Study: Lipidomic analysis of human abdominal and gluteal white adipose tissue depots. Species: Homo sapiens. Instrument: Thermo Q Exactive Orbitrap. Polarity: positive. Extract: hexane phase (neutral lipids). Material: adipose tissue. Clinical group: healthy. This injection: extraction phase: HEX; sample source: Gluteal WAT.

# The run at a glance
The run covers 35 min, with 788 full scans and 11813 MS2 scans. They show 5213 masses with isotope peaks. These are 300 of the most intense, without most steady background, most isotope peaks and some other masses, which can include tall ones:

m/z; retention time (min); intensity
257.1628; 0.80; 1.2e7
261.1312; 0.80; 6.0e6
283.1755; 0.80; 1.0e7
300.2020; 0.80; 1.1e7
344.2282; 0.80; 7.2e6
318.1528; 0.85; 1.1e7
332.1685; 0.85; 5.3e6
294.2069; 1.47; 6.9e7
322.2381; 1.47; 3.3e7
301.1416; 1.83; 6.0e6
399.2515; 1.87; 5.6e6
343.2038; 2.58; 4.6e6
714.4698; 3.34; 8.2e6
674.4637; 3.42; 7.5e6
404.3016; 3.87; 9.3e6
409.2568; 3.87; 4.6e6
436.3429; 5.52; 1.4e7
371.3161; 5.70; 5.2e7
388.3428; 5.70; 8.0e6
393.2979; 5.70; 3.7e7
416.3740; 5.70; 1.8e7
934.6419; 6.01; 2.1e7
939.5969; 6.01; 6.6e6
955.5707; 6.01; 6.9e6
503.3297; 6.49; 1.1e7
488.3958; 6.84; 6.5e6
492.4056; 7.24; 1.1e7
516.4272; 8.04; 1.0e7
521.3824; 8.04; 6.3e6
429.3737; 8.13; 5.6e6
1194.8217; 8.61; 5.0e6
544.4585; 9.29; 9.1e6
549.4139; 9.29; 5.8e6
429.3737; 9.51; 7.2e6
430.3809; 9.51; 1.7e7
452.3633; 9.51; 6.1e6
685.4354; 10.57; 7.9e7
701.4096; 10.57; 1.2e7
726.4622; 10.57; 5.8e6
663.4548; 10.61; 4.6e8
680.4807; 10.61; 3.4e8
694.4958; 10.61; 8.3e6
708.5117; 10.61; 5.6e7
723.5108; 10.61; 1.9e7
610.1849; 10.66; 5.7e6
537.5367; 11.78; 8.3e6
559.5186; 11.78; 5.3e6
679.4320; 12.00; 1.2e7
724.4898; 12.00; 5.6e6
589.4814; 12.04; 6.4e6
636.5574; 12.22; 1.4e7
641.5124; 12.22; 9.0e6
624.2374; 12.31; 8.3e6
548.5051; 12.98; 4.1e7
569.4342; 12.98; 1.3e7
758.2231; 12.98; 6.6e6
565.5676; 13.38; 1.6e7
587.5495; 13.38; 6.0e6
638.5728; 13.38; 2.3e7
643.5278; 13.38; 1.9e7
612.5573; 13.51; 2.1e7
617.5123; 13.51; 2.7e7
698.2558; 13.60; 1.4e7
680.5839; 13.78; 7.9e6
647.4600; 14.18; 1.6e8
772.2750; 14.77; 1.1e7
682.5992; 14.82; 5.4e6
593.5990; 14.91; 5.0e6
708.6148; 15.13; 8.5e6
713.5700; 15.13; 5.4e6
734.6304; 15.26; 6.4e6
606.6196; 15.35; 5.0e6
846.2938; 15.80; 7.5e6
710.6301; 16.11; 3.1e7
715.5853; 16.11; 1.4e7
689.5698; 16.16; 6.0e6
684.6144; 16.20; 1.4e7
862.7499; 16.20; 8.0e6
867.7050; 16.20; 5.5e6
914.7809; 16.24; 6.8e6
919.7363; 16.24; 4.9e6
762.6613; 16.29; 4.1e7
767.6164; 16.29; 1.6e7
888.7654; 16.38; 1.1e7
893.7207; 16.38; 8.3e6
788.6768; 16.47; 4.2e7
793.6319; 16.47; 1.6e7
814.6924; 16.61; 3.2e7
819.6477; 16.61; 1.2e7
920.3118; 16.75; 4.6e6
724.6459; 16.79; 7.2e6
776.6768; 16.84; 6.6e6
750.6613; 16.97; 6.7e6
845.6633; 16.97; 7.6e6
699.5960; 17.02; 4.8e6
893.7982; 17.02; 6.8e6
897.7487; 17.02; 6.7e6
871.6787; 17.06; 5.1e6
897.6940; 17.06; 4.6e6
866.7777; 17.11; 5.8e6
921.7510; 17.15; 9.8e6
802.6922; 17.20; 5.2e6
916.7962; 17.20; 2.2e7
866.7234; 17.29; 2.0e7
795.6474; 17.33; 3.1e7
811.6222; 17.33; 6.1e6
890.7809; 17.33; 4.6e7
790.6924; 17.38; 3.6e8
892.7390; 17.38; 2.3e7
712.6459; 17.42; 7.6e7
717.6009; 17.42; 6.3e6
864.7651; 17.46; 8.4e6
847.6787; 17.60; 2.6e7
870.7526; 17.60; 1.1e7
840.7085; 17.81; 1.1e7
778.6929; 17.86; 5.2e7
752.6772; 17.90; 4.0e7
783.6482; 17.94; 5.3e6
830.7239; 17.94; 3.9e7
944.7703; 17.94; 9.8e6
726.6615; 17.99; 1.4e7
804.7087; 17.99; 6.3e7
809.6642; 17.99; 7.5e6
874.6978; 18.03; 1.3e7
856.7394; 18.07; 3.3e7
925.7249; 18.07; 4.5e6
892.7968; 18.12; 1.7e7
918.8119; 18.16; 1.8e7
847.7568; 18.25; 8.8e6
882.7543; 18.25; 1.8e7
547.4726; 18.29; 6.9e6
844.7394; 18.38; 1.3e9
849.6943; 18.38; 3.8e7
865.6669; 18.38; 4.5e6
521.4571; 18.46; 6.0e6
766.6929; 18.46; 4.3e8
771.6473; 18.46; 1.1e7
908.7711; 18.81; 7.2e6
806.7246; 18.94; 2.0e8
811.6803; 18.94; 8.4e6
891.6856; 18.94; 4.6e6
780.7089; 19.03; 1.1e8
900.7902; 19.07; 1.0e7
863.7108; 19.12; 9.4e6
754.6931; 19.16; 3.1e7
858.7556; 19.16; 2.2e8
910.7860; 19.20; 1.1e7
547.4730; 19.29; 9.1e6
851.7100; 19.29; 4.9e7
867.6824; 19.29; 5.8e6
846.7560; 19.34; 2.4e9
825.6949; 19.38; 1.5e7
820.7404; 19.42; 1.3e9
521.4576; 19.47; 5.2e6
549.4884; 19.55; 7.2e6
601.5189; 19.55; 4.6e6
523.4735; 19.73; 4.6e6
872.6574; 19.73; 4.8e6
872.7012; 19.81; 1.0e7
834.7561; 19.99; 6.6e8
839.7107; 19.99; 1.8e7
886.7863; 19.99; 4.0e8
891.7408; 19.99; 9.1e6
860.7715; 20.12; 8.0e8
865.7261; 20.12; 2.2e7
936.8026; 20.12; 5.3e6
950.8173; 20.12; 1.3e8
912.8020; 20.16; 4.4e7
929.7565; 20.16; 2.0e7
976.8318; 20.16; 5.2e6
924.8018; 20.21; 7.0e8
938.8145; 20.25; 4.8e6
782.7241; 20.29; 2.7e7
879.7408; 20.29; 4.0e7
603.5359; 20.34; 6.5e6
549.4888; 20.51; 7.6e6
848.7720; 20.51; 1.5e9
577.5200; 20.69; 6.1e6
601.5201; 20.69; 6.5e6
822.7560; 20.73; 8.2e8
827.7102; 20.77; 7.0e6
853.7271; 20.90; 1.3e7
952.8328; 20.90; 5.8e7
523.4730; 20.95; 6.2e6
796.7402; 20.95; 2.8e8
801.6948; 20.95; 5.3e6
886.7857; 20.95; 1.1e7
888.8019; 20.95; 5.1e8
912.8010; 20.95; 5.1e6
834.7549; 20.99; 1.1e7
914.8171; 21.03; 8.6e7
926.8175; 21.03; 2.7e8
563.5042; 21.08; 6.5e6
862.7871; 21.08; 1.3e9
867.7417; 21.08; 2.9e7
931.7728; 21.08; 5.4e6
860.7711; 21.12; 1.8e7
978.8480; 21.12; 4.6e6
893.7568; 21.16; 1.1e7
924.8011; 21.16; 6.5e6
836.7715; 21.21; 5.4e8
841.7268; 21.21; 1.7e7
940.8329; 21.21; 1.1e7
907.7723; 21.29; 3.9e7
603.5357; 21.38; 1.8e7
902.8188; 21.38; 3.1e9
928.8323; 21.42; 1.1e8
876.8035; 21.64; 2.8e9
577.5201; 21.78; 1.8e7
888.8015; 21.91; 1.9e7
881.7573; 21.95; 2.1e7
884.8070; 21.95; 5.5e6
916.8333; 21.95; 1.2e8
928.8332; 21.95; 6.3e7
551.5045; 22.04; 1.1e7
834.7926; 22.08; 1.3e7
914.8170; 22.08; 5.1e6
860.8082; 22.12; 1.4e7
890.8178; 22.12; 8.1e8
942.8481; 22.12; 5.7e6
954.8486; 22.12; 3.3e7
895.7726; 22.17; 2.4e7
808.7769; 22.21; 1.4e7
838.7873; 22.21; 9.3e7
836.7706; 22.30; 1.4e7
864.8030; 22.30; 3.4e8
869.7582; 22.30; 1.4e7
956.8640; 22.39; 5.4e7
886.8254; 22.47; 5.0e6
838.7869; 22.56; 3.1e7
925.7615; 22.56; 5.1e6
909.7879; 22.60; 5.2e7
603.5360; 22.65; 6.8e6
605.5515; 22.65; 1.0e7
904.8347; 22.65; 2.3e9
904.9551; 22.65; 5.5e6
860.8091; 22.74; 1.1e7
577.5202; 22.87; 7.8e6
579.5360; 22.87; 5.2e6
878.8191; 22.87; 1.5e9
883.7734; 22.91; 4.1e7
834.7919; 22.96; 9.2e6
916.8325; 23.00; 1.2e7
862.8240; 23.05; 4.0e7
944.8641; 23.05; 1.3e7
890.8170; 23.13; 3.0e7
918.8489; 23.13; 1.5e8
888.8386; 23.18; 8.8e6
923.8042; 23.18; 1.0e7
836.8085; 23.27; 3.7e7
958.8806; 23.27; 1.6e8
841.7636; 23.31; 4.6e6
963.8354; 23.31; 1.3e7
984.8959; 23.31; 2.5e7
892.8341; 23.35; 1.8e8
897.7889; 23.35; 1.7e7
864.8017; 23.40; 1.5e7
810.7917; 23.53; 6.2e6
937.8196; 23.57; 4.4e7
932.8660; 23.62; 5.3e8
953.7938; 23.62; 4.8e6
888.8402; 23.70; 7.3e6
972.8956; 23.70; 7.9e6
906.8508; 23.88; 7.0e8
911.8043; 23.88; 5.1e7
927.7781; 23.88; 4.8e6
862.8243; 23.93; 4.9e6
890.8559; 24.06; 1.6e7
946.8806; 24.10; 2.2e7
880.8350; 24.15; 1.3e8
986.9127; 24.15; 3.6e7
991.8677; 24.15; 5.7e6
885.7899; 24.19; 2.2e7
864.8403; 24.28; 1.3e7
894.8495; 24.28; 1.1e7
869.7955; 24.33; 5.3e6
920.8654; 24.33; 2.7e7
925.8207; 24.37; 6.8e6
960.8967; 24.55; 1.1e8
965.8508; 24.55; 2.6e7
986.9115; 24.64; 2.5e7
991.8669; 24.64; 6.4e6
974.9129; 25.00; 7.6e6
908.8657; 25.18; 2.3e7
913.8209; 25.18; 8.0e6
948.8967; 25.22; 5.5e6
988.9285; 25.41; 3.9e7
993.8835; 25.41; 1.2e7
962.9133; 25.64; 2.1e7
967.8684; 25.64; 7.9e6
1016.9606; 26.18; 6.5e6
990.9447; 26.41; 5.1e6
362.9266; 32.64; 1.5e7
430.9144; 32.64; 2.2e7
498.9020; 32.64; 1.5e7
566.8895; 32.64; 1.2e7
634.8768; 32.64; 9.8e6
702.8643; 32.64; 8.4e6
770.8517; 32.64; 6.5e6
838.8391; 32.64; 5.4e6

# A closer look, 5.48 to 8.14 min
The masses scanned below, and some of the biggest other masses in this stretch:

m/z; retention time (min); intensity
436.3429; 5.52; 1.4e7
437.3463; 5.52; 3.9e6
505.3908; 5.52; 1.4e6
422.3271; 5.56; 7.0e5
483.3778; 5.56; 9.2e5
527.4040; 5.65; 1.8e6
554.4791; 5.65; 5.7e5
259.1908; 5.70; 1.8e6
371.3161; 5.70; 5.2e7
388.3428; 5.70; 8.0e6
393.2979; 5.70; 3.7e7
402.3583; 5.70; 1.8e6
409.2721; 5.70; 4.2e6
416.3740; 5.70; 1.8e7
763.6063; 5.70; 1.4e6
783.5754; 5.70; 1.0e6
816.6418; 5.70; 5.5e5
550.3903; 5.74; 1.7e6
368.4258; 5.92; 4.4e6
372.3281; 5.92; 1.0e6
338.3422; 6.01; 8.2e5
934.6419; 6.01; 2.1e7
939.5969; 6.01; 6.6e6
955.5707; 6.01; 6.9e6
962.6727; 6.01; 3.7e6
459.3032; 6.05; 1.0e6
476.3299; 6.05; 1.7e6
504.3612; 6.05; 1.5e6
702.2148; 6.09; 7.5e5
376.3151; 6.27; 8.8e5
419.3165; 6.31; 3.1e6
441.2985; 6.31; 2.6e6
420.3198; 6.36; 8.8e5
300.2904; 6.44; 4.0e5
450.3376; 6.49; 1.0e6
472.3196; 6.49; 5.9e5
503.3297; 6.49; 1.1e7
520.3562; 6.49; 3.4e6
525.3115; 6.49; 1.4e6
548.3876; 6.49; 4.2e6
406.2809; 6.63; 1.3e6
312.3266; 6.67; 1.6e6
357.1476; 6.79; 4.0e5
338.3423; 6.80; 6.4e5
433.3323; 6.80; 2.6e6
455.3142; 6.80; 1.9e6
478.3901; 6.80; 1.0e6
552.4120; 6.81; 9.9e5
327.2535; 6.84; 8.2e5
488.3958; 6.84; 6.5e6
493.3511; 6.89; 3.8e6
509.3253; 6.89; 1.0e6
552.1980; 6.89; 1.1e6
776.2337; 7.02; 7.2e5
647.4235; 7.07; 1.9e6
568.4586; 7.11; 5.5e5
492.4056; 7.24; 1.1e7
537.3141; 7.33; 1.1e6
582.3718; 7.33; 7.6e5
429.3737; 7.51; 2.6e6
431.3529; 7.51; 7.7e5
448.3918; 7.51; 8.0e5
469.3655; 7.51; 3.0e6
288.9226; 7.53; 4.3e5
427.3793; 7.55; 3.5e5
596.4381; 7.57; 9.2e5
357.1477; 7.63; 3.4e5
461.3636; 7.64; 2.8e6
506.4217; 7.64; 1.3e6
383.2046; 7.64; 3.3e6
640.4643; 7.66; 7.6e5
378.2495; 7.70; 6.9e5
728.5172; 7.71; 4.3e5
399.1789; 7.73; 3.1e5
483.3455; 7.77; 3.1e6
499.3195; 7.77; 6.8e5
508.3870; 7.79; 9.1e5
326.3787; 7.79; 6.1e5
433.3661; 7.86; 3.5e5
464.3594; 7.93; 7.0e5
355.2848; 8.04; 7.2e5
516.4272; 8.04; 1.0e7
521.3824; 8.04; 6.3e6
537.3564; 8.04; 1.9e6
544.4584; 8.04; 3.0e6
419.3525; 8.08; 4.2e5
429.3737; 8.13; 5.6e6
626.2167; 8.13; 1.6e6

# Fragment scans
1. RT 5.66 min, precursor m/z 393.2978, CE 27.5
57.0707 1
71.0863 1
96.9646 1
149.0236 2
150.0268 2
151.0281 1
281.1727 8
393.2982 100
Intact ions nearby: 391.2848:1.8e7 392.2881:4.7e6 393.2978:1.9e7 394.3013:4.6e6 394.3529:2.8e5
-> [M+Na]+, C22H42O4, CCCCC(CC)COC(=O)CCCCC(=O)OCC(CC)CCCC, Di(2-ethylhexyl) adipate [level 2].
Peak formulas, by exact mass:
393.2982 = C22H42NaO4+ precursor
281.1727 = C14H26NaO4+
71.0863 = C5H11+
57.0707 = C4H9+

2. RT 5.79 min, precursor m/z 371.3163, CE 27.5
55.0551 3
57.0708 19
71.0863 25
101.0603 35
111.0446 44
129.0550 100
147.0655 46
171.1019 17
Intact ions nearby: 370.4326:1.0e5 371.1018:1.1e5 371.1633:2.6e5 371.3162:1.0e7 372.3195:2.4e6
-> Appears at about the same time as scan 1, and together they fit one molecule, C22H42O4, as [M+Na]+ there and [M+H]+ here. Di(2-ethylhexyl) adipate, C22H42O4, [M+H]+, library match (level 2). SMILES CCCCC(CC)COC(=O)CCCCC(=O)OCC(CC)CCCC.
Peak formulas, by exact mass:
147.0655 = C6H11O4+
129.0550 = C6H9O3+
111.0446 = C6H7O2+
101.0603 = C5H9O2+
71.0863 = C5H11+
57.0708 = C4H9+
55.0551 = C4H7+

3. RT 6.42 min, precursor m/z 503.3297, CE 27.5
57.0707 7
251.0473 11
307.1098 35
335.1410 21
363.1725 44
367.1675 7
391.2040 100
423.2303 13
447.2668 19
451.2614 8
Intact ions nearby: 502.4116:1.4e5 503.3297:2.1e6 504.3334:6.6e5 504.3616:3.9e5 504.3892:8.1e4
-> Tentatively bis(2,4-ditert-butylphenyl) ethyl phosphate, CCOP(=O)(Oc1ccc(C(C)(C)C)cc1C(C)(C)C)Oc1ccc(C(C)(C)C)cc1C(C)(C)C (C30H47O4P, [M+H]+). Confidence 0.66. Class: Organic phosphoric acids and derivatives.
Candidates for C30H47O4P [M+H]+, with the chance of each:
0.66 bis(2,4-ditert-butylphenyl) ethyl phosphate, CCOP(=O)(Oc1ccc(C(C)(C)C)cc1C(C)(C)C)Oc1ccc(C(C)(C)C)cc1C(C)(C)C
0.34 none of these
Peak formulas, by exact mass:
447.2668 = C26H40O4P+ (C4H8 lost)
391.2040 = C22H32O4P+
363.1725 = C20H28O4P+
307.1098 = C16H20O4P+
251.0473 = C12H12O4P+
57.0707 = C4H9+

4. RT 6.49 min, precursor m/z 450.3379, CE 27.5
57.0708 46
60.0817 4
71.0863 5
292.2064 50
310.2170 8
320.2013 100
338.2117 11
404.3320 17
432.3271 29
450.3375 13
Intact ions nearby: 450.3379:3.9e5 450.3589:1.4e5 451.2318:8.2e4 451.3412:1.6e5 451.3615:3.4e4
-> Best formula C30H43NO2 as [M+H]+; not identified further.
Peak formulas, by exact mass:
450.3375 = C30H44NO2+ precursor
432.3271 = C30H42NO+ (H2O lost)
404.3320 = C29H42N+ (CH2O2 lost)
320.2013 = C22H26NO+
310.2170 = C21H28NO+
292.2064 = C21H26N+
71.0863 = C5H11+
60.0817 = C3H10N+
57.0708 = C4H9+

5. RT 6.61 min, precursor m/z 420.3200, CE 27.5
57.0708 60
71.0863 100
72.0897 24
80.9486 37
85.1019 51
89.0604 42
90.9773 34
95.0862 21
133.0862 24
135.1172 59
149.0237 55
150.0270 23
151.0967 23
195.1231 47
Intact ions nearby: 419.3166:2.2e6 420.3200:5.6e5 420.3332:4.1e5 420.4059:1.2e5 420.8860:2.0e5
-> [M+H]+ of C26H42O4; a weak lead is Diisononyl phthalate, CC(C)CCCCCCOC(=O)c1ccccc1C(=O)OCCCCCCC(C)C or something close to it. Confidence 0.52. Class: Benzene and substituted derivatives. What was isolated is the M+1 isotope of that ion. The spectrum may be mixed.

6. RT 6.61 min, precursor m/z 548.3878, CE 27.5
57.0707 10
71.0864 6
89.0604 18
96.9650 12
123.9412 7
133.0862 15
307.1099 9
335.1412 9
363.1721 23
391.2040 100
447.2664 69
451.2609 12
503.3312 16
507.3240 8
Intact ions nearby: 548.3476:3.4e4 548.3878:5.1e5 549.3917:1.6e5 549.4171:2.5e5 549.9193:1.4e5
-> Ion formula probably C32H55NO4P+. The call may need more than this one scan. Confidence 0.51.
Peak formulas, by exact mass:
503.3312 = C30H48O4P+ (C2H7N lost)
447.2664 = C26H40O4P+
391.2040 = C22H32O4P+
335.1412 = C18H24O4P+
307.1099 = C16H20O4P+
71.0864 = C5H11+
57.0707 = C4H9+

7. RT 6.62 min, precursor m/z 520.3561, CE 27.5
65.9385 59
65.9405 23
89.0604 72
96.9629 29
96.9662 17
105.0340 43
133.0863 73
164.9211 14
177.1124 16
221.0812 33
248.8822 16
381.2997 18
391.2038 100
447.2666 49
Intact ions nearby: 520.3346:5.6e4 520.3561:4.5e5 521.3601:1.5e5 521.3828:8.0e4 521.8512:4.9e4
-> Appears at about the same time as scan 3, and together they fit one molecule, C30H47O4P, as [M+H]+ there and [M+NH4]+ here. The ion is then C30H51NO4P+.

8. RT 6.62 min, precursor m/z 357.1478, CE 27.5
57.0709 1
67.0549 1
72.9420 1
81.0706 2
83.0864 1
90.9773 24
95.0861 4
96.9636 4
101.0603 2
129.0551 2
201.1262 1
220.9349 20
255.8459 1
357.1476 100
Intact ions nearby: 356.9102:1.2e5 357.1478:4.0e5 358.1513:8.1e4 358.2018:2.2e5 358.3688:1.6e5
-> Low-mass fragments fit 129.0551 C6H9O3+, 101.0603 C5H9O2+, 95.0861 C7H11+, 83.0864 C6H11+, 81.0706 C6H9+, 67.0549 C5H7+.

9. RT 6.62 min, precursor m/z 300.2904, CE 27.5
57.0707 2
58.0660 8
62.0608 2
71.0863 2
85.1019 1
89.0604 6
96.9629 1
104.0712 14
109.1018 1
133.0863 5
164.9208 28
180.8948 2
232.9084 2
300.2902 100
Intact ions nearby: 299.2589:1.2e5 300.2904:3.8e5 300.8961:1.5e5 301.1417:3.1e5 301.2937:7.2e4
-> The ion is C18H38NO2+.

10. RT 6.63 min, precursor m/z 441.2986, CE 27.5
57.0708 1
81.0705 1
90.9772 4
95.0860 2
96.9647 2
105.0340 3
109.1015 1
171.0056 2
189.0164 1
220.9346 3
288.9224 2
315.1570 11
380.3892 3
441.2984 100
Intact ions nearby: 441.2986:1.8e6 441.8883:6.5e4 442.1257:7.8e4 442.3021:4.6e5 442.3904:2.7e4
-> The ion is C26H42NaO4+.

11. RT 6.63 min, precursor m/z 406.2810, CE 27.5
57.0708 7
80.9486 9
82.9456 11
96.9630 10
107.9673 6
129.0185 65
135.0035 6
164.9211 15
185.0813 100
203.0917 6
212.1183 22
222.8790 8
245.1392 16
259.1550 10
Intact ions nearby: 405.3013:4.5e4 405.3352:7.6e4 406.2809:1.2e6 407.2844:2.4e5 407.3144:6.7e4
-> [M+NH4]+ of C20H36O7; a weak lead is CCCCCCOC(=O)C(O)(CC(=O)OCCCC)CC(=O)OCCCC or something close to it. Confidence 0.52. Class: Carboxylic acids and derivatives.
Candidates for C20H36O7 [M+NH4]+, with the chance of each:
0.41 CCCCCCOC(=O)C(O)(CC(=O)OCCCC)CC(=O)OCCCC
0.07 CCCCCCOC(=O)CC(O)(CC(=O)OCCCC)C(=O)OCCCC (in silico)
0.52 none of these
Peak formulas, by exact mass:
259.1550 = C13H23O5+
245.1392 = C12H21O5+
203.0917 = C9H15O5+
185.0813 = C9H13O4+
129.0185 = C5H5O4+
57.0708 = C4H9+

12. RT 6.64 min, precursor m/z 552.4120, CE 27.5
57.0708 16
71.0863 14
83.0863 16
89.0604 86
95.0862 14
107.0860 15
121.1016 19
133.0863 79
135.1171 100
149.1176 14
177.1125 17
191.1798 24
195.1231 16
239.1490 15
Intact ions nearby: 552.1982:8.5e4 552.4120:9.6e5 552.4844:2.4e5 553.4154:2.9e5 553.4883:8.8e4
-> Ion formula probably C28H58NO9+. Confidence 0.64.
Peak formulas, by exact mass:
195.1231 = C8H19O5+
191.1798 = C14H23+
177.1125 = C8H17O4+
133.0863 = C6H13O3+
107.0860 = C8H11+
95.0862 = C7H11+
89.0604 = C4H9O2+
83.0863 = C6H11+
71.0863 = C5H11+
57.0708 = C4H9+

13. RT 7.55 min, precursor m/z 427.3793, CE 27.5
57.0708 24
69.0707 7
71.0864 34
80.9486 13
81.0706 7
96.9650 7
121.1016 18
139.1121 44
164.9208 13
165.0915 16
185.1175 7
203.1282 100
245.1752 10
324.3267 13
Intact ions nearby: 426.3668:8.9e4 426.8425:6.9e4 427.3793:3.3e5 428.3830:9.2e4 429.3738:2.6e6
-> Ion C26H51O4+, likely [M+H]+ of C26H50O4; structure open. Confidence 0.99.
Candidates for C26H50O4 [M+H]+, with the chance of each:
0.18 Dioctyl sebacate, CCCCCCCCOC(=O)CCCCCCCCC(=O)OCCCCCCCC
0.08 bis(6-methylheptyl) decanedioate, CC(C)CCCCCOC(=O)CCCCCCCCC(=O)OCCCCCC(C)C
0.06 bis (2ethylhexyl) sebacate, CCCCC(CC)COC(=O)CCCCCCCCC(=O)OCC(CC)CCCC
0.68 none of these
Peak formulas, by exact mass:
245.1752 = C13H25O4+
203.1282 = C10H19O4+
185.1175 = C10H17O3+
165.0915 = C10H13O2+
139.1121 = C9H15O+
81.0706 = C6H9+
71.0864 = C5H11+
69.0707 = C5H9+
57.0708 = C4H9+

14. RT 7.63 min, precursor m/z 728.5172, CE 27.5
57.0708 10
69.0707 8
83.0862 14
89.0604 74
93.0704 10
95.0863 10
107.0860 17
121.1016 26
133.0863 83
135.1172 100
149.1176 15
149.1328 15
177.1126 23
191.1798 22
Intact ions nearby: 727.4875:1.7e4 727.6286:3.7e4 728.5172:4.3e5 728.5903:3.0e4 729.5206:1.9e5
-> Ion formula probably C36H74NO13+. The call may need more than this one scan. Confidence 0.81.
Candidates for C36H70O13 [M+NH4]+, with the chance of each:
0.12 CCCCCCCCCC(=O)OCCOCCOCCOCCOCCOCCOCCOCCOCCOCCOC(=O)CCCCC
0.08 CCCCC(CC)C(=O)OCCOCCOCCOCCOCCOCCOCCOCCOCCOCCOC(=O)C(CC)CCCC
0.04 CCCCCCCC(=O)OCCOCCOCCOCCOCCOCCOCCOCCOCCOCCOC(=O)C(CC)CCCC
0.76 none of these
Peak formulas, by exact mass:
191.1798 = C14H23+
177.1126 = C8H17O4+
133.0863 = C6H13O3+
107.0860 = C8H11+
95.0863 = C7H11+
93.0704 = C7H9+
89.0604 = C4H9O2+
83.0862 = C6H11+
69.0707 = C5H9+
57.0708 = C4H9+

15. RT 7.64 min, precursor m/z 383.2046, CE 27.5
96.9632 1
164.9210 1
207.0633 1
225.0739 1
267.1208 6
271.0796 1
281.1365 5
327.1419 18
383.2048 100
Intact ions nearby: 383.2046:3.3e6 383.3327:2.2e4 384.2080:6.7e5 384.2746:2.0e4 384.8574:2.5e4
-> [M+Na]+ of C18H32O7, probably Tributyl citrate, CCCCOC(=O)CC(O)(CC(=O)OCCCC)C(=O)OCCCC. Confidence 0.89. Class: Carboxylic acids and derivatives.
Candidates for C18H32O7 [M+Na]+, with the chance of each:
0.89 Tributyl citrate, CCCCOC(=O)CC(O)(CC(=O)OCCCC)C(=O)OCCCC
0.06 tris(2-methylpropyl) 2-hydroxypropane-1,2,3-tricarboxylate, CC(C)COC(=O)CC(O)(CC(=O)OCC(C)C)C(=O)OCC(C)C
0.05 none of these
Peak formulas, by exact mass:
383.2048 = C18H32NaO7+ precursor
327.1419 = C14H24NaO7+ (C4H8 lost)
281.1365 = C13H22NaO5+
267.1208 = C12H20NaO5+
225.0739 = C9H14NaO5+
207.0633 = C9H12NaO4+

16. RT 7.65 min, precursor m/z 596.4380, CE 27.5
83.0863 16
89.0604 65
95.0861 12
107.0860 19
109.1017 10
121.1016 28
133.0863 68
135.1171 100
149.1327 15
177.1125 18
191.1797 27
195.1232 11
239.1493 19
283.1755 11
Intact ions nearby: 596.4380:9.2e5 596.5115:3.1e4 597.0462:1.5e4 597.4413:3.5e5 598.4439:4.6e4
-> Ion formula probably C30H62NO10+. Confidence 0.52.
Peak formulas, by exact mass:
283.1755 = C12H27O7+
239.1493 = C10H23O6+
195.1232 = C8H19O5+
191.1797 = C14H23+
177.1125 = C8H17O4+
133.0863 = C6H13O3+
109.1017 = C8H13+
107.0860 = C8H11+
95.0861 = C7H11+
89.0604 = C4H9O2+
83.0863 = C6H11+

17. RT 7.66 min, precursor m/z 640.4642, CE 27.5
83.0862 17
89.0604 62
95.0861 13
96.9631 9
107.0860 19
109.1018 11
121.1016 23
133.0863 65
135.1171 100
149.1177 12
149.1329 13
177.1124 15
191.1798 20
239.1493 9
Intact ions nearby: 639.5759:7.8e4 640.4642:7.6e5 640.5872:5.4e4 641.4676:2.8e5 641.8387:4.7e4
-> Ion formula probably C32H66NO11+. The call may need more than this one scan. Confidence 0.79.
Peak formulas, by exact mass:
239.1493 = C10H23O6+
191.1798 = C14H23+
177.1124 = C8H17O4+
133.0863 = C6H13O3+
109.1018 = C8H13+
107.0860 = C8H11+
95.0861 = C7H11+
89.0604 = C4H9O2+
83.0862 = C6H11+

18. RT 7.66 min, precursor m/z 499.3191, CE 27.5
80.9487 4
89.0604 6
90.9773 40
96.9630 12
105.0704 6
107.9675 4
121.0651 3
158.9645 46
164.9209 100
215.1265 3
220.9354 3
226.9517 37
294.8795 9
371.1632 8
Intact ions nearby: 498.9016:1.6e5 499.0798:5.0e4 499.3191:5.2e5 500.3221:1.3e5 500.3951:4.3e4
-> The ion is C29H48KO4+. This ion alone may not settle the call. Much of the strong signal is not assigned to this ion.

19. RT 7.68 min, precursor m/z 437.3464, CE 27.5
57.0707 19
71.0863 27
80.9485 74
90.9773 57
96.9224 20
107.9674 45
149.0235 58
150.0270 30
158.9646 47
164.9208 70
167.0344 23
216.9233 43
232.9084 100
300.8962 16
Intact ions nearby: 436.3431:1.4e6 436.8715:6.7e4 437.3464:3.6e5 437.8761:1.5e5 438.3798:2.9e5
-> The ion is C26H46NO4+. What was isolated is the M+1 isotope of that ion.

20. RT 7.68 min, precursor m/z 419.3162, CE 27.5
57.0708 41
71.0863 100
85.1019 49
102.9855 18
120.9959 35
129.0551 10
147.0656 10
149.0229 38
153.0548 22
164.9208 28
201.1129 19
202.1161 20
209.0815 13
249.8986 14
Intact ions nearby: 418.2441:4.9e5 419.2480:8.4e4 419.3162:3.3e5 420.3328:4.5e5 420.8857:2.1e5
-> Ion C26H43O4+, likely [M+H]+ of C26H42O4; structure open. Confidence 0.75. Class: Benzene and substituted derivatives.
Candidates for C26H42O4 [M+H]+, with the chance of each:
0.28 Maxacalcitol, C=C1C(=CC=C2CCCC3(C)C2CCC3C(C)OCCC(C)(C)O)CC(O)CC1O
0.11 Diisononyl phthalate, CC(C)CCCCCCOC(=O)c1ccccc1C(=O)OCCCCCCC(C)C
0.07 Octyl decyl phthalate, CCCCCCCCCCOC(=O)c1ccccc1C(=O)OCCCCCCCC
0.05 bis(4,6-dimethylheptyl) benzene-1,2-dicarboxylate, CC(C)CC(C)CCCOC(=O)c1ccccc1C(=O)OCCCC(C)CC(C)C
0.04 bis(4,5,5-trimethylhexyl) benzene-1,2-dicarboxylate, CC(CCCOC(=O)c1ccccc1C(=O)OCCCC(C)C(C)(C)C)C(C)(C)C
0.45 none of these
Peak formulas, by exact mass:
209.0815 = C11H13O4+
201.1129 = C10H17O4+
153.0548 = C8H9O3+
147.0656 = C6H11O4+
129.0551 = C6H9O3+
85.1019 = C6H13+
71.0863 = C5H11+
57.0708 = C4H9+

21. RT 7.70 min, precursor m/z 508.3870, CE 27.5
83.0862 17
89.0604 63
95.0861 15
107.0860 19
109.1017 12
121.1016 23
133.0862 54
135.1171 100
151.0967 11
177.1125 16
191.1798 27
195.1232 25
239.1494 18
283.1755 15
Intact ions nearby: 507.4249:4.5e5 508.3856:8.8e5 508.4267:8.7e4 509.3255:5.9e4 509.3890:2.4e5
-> Ion C26H54NO8+, likely [M+NH4]+ of C26H50O8; structure open. Confidence 0.78.
Peak formulas, by exact mass:
283.1755 = C12H27O7+
239.1494 = C10H23O6+
195.1232 = C8H19O5+
191.1798 = C14H23+
177.1125 = C8H17O4+
151.0967 = C6H15O4+
133.0862 = C6H13O3+
109.1017 = C8H13+
107.0860 = C8H11+
95.0861 = C7H11+
89.0604 = C4H9O2+
83.0862 = C6H11+

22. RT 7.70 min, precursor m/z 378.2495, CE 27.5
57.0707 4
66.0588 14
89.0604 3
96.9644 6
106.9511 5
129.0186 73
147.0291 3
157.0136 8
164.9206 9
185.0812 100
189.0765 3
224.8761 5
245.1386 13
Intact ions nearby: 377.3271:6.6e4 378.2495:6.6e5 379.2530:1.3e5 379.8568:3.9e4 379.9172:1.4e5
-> [M+NH4]+ of C18H32O7, probably Tributyl citrate, CCCCOC(=O)CC(O)(CC(=O)OCCCC)C(=O)OCCCC. Confidence 0.72.
Candidates for C18H32O7 [M+NH4]+, with the chance of each:
0.72 Tributyl citrate, CCCCOC(=O)CC(O)(CC(=O)OCCCC)C(=O)OCCCC
0.05 tris(2-methylpropyl) 2-hydroxypropane-1,2,3-tricarboxylate, CC(C)COC(=O)CC(O)(CC(=O)OCC(C)C)C(=O)OCC(C)C
0.03 dibutyl 2-(1-butylperoxyethenyl)-2-hydroxybutanedioate, C=C(OOCCCC)C(O)(CC(=O)OCCCC)C(=O)OCCCC
0.20 none of these
Peak formulas, by exact mass:
245.1386 = C12H21O5+
185.0812 = C9H13O4+
157.0136 = C6H5O5+
129.0186 = C5H5O4+

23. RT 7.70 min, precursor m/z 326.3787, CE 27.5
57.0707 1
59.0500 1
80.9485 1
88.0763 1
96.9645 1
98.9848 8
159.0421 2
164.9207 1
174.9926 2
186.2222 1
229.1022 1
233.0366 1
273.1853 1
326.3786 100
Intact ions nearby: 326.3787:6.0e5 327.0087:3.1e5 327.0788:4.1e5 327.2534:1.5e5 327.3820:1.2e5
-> Ion formula probably C22H48N+.

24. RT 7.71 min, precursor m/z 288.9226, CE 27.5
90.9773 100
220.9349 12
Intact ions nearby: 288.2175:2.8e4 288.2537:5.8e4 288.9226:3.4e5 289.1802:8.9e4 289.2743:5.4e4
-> Reads as inorganic or metal-containing ion. Confidence 0.80.

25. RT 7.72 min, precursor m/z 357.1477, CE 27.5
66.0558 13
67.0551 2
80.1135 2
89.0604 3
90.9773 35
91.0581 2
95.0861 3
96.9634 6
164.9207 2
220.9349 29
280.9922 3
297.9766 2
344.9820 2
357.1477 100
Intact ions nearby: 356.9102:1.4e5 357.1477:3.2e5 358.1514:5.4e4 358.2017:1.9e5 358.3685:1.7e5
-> Low-mass fragments fit 95.0861 C7H11+, 89.0604 C4H9O2+.

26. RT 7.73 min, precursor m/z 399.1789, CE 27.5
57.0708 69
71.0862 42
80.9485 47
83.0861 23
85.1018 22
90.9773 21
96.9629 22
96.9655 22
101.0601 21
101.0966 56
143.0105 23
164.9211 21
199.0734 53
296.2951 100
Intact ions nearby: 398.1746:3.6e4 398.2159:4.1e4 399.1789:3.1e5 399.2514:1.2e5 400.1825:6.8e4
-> The ion is C18H32KO7+. Confidence 0.97. Class: Carboxylic acids and derivatives. This ion alone may not settle the call.
Peak formulas, by exact mass:
199.0734 = C8H16KO3+
143.0105 = C4H8KO3+
101.0966 = C6H13O+
101.0601 = C5H9O2+
85.1018 = C6H13+
83.0861 = C6H11+
71.0862 = C5H11+
57.0708 = C4H9+

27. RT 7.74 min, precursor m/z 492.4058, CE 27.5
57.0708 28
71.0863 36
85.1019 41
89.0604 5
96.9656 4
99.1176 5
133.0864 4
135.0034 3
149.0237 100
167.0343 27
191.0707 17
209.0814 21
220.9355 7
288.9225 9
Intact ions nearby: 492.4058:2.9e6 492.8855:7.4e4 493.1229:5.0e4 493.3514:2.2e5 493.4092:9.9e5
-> Ion C30H54NO4+, likely [M+NH4]+ of C30H50O4; structure open. Confidence 0.72. Class: Benzene and substituted derivatives.
Peak formulas, by exact mass:
209.0814 = C11H13O4+
191.0707 = C11H11O3+
167.0343 = C8H7O4+
149.0237 = C8H5O3+
99.1176 = C7H15+
85.1019 = C6H13+
71.0863 = C5H11+
57.0708 = C4H9+

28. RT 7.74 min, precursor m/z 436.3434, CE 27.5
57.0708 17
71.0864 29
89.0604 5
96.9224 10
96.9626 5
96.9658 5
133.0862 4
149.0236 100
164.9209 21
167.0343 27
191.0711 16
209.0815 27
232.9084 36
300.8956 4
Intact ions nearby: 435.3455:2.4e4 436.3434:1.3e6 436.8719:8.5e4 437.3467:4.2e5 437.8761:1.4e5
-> [M+NH4]+ of C26H42O4; a weak lead is Diisononyl phthalate, CC(C)CCCCCCOC(=O)c1ccccc1C(=O)OCCCCCCC(C)C or something close to it. Confidence 0.67. Class: Benzene and substituted derivatives.
Candidates for C26H42O4 [M+NH4]+, with the chance of each:
0.27 Diisononyl phthalate, CC(C)CCCCCCOC(=O)c1ccccc1C(=O)OCCCCCCC(C)C
0.03 3-O-pentadecyl 1-O-propyl benzene-1,3-dicarboxylate, CCCCCCCCCCCCCCCOC(=O)c1cccc(C(=O)OCCC)c1
0.03 Dinonyl phthalate, CCCCCCCCCOC(=O)c1ccccc1C(=O)OCCCCCCCCC
0.03 Octyl decyl phthalate, CCCCCCCCCCOC(=O)c1ccccc1C(=O)OCCCCCCCC
0.64 none of these
Peak formulas, by exact mass:
209.0815 = C11H13O4+
191.0711 = C11H11O3+
167.0343 = C8H7O4+
149.0236 = C8H5O3+
71.0864 = C5H11+
57.0708 = C4H9+

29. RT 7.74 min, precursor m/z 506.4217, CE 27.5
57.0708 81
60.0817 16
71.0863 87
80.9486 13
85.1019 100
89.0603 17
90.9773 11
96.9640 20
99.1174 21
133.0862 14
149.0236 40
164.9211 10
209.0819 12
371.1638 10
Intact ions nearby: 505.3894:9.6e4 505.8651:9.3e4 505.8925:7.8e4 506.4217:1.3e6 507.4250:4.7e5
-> The ion is C31H56NO4+. A better scan would help confirm this. Confidence 0.93.
Peak formulas, by exact mass:
209.0819 = C11H13O4+
149.0236 = C8H5O3+
99.1174 = C7H15+
85.1019 = C6H13+
71.0863 = C5H11+
57.0708 = C4H9+

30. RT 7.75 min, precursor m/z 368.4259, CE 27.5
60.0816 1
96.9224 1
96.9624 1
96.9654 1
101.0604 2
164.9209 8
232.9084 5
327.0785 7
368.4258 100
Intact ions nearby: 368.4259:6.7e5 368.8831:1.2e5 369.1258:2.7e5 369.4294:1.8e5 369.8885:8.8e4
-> Ion formula probably C25H54N+.

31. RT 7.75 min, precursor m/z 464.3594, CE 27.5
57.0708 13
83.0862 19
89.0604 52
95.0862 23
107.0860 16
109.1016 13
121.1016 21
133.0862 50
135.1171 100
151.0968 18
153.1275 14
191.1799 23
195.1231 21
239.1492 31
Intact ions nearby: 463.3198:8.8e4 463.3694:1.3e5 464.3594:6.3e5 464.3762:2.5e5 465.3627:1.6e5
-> Ion formula probably C24H50NO7+. The call may need more than this one scan. Confidence 0.81.
Candidates for C24H46O7 [M+NH4]+, with the chance of each:
0.48 Tetraethylene glycol di(2-ethylhexanoate), CCCCC(CC)C(=O)OCCOCCOCCOCCOC(=O)C(CC)CCCC
0.03 2-[2-[2-(2-octanoyloxyethoxy)ethoxy]ethoxy]ethyl octanoate, CCCCCCCC(=O)OCCOCCOCCOCCOC(=O)CCCCCCC
0.49 none of these
Peak formulas, by exact mass:
239.1492 = C10H23O6+
195.1231 = C8H19O5+
191.1799 = C14H23+
153.1275 = C10H17O+
151.0968 = C6H15O4+
109.1016 = C8H13+
107.0860 = C8H11+
95.0862 = C7H11+
83.0862 = C6H11+
57.0708 = C4H9+

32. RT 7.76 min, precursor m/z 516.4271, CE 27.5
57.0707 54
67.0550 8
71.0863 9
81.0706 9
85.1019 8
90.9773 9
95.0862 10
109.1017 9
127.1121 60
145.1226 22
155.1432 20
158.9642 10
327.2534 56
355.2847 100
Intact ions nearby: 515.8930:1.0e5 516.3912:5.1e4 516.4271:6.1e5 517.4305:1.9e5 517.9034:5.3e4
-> The ion is C29H58NO6+. Confidence 1.00. Class: Glycerolipids.
Peak formulas, by exact mass:
327.2534 = C19H35O4+
155.1432 = C10H19O+
145.1226 = C8H17O2+
127.1121 = C8H15O+
109.1017 = C8H13+
95.0862 = C7H11+
85.1019 = C6H13+
81.0706 = C6H9+
71.0863 = C5H11+
67.0550 = C5H7+
57.0707 = C4H9+

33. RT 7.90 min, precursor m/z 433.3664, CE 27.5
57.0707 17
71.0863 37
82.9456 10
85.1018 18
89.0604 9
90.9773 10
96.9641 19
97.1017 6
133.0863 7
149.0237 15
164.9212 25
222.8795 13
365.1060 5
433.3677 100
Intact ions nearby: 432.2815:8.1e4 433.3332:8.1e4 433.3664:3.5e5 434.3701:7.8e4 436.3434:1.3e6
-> Low-mass fragments fit 133.0863 C6H13O3+, 97.1017 C7H13+, 89.0604 C4H9O2+, 85.1018 C6H13+, 71.0863 C5H11+, 57.0707 C4H9+.

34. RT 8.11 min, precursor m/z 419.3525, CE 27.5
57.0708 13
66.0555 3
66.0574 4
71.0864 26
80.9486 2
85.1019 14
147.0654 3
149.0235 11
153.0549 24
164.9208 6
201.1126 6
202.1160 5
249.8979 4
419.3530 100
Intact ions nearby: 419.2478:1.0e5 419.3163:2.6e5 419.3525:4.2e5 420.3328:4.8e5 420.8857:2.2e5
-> Ion formula probably C27H47O3+. Confidence 0.82.
Peak formulas, by exact mass:
419.3530 = C27H47O3+ precursor
153.0549 = C8H9O3+
85.1019 = C6H13+
71.0864 = C5H11+
57.0708 = C4H9+

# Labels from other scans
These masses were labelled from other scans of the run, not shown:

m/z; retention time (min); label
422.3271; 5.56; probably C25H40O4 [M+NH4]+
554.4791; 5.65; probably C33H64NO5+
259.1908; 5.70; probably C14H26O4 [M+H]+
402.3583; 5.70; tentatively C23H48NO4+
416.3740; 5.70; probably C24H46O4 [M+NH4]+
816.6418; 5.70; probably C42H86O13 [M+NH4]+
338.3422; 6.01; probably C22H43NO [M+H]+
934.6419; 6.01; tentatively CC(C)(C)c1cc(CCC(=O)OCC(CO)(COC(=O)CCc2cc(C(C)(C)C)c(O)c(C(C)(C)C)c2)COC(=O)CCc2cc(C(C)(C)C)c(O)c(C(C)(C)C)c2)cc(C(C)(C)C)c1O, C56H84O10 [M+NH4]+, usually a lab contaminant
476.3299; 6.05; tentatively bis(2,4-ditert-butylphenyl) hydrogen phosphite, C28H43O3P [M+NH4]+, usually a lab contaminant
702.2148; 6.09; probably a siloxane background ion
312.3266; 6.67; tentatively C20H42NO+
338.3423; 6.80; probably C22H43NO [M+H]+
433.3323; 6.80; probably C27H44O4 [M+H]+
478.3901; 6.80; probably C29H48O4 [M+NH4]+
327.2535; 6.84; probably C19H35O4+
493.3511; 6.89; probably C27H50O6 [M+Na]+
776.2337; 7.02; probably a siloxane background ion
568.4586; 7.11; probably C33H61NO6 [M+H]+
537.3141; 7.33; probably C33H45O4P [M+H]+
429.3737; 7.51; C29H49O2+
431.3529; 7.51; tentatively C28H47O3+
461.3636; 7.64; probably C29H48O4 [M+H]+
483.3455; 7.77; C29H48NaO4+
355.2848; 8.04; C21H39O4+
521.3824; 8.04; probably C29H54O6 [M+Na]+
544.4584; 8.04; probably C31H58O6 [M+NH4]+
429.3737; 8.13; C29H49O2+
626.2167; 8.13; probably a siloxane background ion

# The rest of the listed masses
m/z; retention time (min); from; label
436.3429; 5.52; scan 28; tentatively Diisononyl phthalate or an isomer, C26H42O4 [M+NH4]+, usually a lab contaminant
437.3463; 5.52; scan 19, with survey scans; probably an isotope peak of 436.3429
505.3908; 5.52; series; probably an ethoxylated polymer, in a series 44.026 Da apart in neutral mass
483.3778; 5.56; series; probably an ethoxylated polymer, in a series 44.026 Da apart in neutral mass
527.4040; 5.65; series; probably an ethoxylated polymer, in a series 44.026 Da apart in neutral mass
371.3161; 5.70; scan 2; putatively Di(2-ethylhexyl) adipate, C22H42O4 [M+H]+, usually a lab contaminant
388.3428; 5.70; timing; probably [M+NH4]+ of the molecule that gives 371.3161 (putatively Di(2-ethylhexyl) adipate), usually a lab contaminant
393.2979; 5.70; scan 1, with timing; probably [M+Na]+ of the molecule that gives 371.3161 (putatively Di(2-ethylhexyl) adipate), usually a lab contaminant
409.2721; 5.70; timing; probably [M+K]+ of the molecule that gives 371.3161 (putatively Di(2-ethylhexyl) adipate), usually a lab contaminant
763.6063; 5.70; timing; probably [2M+Na]+ of the molecule that gives 371.3161 (putatively Di(2-ethylhexyl) adipate), usually a lab contaminant
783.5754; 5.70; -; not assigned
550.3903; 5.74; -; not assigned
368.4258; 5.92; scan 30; tentatively C25H54N+
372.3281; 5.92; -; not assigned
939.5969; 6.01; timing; probably [M+Na]+ of the molecule that gives 934.6419 (C56H84O10), usually a lab contaminant
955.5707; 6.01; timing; probably [M+K]+ of the molecule that gives 934.6419 (C56H84O10), usually a lab contaminant
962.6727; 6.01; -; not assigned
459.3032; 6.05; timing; probably [M+H]+ of the molecule that gives 476.3299 (C28H43O3P), usually a lab contaminant
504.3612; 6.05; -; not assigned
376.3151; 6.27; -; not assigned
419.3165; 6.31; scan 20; probably C26H42O4 [M+H]+
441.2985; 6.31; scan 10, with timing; probably [M+Na]+ of the molecule that gives 419.3165 (C26H42O4)
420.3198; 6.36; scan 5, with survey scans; probably an isotope peak of 419.3165
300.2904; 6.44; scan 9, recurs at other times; probably C18H38NO2+ (perhaps background, or a peak's tail)
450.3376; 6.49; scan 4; probably C30H43NO2 [M+H]+
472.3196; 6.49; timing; probably [M+Na]+ of the molecule that gives 450.3376 (C30H43NO2)
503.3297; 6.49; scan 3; tentatively bis(2,4-ditert-butylphenyl) ethyl phosphate, C30H47O4P [M+H]+, usually a lab contaminant
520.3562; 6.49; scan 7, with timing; probably [M+NH4]+ of the molecule that gives 503.3297 (tentatively bis(2,4-ditert-butylphenyl) ethyl phosphate), usually a lab contaminant
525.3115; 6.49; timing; probably [M+Na]+ of the molecule that gives 503.3297 (tentatively bis(2,4-ditert-butylphenyl) ethyl phosphate), usually a lab contaminant
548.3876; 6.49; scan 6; tentatively C32H55NO4P+
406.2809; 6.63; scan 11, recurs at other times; tentatively CCCCCCOC(=O)C(O)(CC(=O)OCCCC)CC(=O)OCCCC or an isomer, C20H36O7 [M+NH4]+, usually a lab contaminant (perhaps background, or a peak's tail)
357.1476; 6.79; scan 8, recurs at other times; not assigned (perhaps background, or a peak's tail)
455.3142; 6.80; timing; probably [M+Na]+ of the molecule that gives 433.3323 (C27H44O4)
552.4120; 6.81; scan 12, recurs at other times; tentatively C28H58NO9+ (perhaps background, or a peak's tail)
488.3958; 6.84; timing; probably [M+NH4]+ of the molecule that gives 493.3511 (C27H50O6)
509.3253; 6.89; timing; probably [M+K]+ of the molecule that gives 493.3511 (C27H50O6)
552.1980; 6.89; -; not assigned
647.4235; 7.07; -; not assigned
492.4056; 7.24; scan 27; probably C30H50O4 [M+NH4]+
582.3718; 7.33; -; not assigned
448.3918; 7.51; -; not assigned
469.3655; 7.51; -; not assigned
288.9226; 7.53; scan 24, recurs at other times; probably an inorganic or metal-containing ion (perhaps background, or a peak's tail)
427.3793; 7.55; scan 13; probably C26H50O4 [M+H]+
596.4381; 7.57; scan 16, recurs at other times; tentatively C30H62NO10+ (perhaps background, or a peak's tail)
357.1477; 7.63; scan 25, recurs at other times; not assigned (perhaps background, or a peak's tail)
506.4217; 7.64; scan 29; probably C31H56NO4+
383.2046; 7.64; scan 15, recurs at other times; likely Tributyl citrate, C18H32O7 [M+Na]+, usually a lab contaminant (perhaps background, or a peak's tail)
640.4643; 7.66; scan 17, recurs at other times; tentatively C32H66NO11+ (perhaps background, or a peak's tail)
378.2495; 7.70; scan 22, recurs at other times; likely Tributyl citrate, C18H32O7 [M+NH4]+, usually a lab contaminant (perhaps background, or a peak's tail)
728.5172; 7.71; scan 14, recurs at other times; tentatively C36H74NO13+ (perhaps background, or a peak's tail)
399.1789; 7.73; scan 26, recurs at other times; probably C18H32KO7+ (perhaps background, or a peak's tail)
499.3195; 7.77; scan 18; probably C29H48KO4+ (the spectrum may be mixed)
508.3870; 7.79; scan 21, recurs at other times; probably C26H50O8 [M+NH4]+ (perhaps background, or a peak's tail)
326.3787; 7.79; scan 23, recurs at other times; tentatively C22H48N+ (perhaps background, or a peak's tail)
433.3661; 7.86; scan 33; not assigned
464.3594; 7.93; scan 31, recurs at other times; tentatively C24H50NO7+ (perhaps background, or a peak's tail)
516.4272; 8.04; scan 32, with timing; probably [M+NH4]+ of the molecule that gives 521.3824 (C29H54O6)
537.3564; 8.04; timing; probably [M+K]+ of the molecule that gives 521.3824 (C29H54O6)
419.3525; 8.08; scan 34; tentatively C27H47O3+

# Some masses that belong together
- At 5.70 min, 5 masses probably come from one molecule, putatively Di(2-ethylhexyl) adipate (C22H42O4), usually a lab contaminant: 371.3161 [M+H]+, 393.2979 [M+Na]+, 388.3428 [M+NH4]+, 409.2721 [M+K]+ and 763.6063 [2M+Na]+.
- At 6.01 min, 3 masses probably come from one molecule, tentatively CC(C)(C)c1cc(CCC(=O)OCC(CO)(COC(=O)CCc2cc(C(C)(C)C)c(O)c(C(C)(C)C)c2)COC(=O)CCc2cc(C(C)(C)C)c(O)c(C(C)(C)C)c2)cc(C(C)(C)C)c1O (C56H84O10), usually a lab contaminant: 934.6419 [M+NH4]+, 939.5969 [M+Na]+ and 955.5707 [M+K]+.
- At 6.05 min, 2 masses probably come from one molecule, tentatively bis(2,4-ditert-butylphenyl) hydrogen phosphite (C28H43O3P), usually a lab contaminant: 476.3299 [M+NH4]+ and 459.3032 [M+H]+.
- At 6.31 min, 2 masses probably come from one molecule, C26H42O4: 419.3165 [M+H]+ and 441.2985 [M+Na]+.
- At 6.49 min, 3 masses probably come from one molecule, tentatively bis(2,4-ditert-butylphenyl) ethyl phosphate (C30H47O4P), usually a lab contaminant: 503.3297 [M+H]+, 525.3115 [M+Na]+ and 520.3562 [M+NH4]+.
- At 6.49 min, 2 masses probably come from one molecule, C30H43NO2: 450.3376 [M+H]+ and 472.3196 [M+Na]+.
- At 6.80 min, 2 masses probably come from one molecule, C27H44O4: 433.3323 [M+H]+ and 455.3142 [M+Na]+.
- At 6.89 min, 3 masses probably come from one molecule, C27H50O6: 493.3511 [M+Na]+, 488.3958 [M+NH4]+ and 509.3253 [M+K]+.
- At 8.04 min, 3 masses probably come from one molecule, C29H54O6: 521.3824 [M+Na]+, 516.4272 [M+NH4]+ and 537.3564 [M+K]+.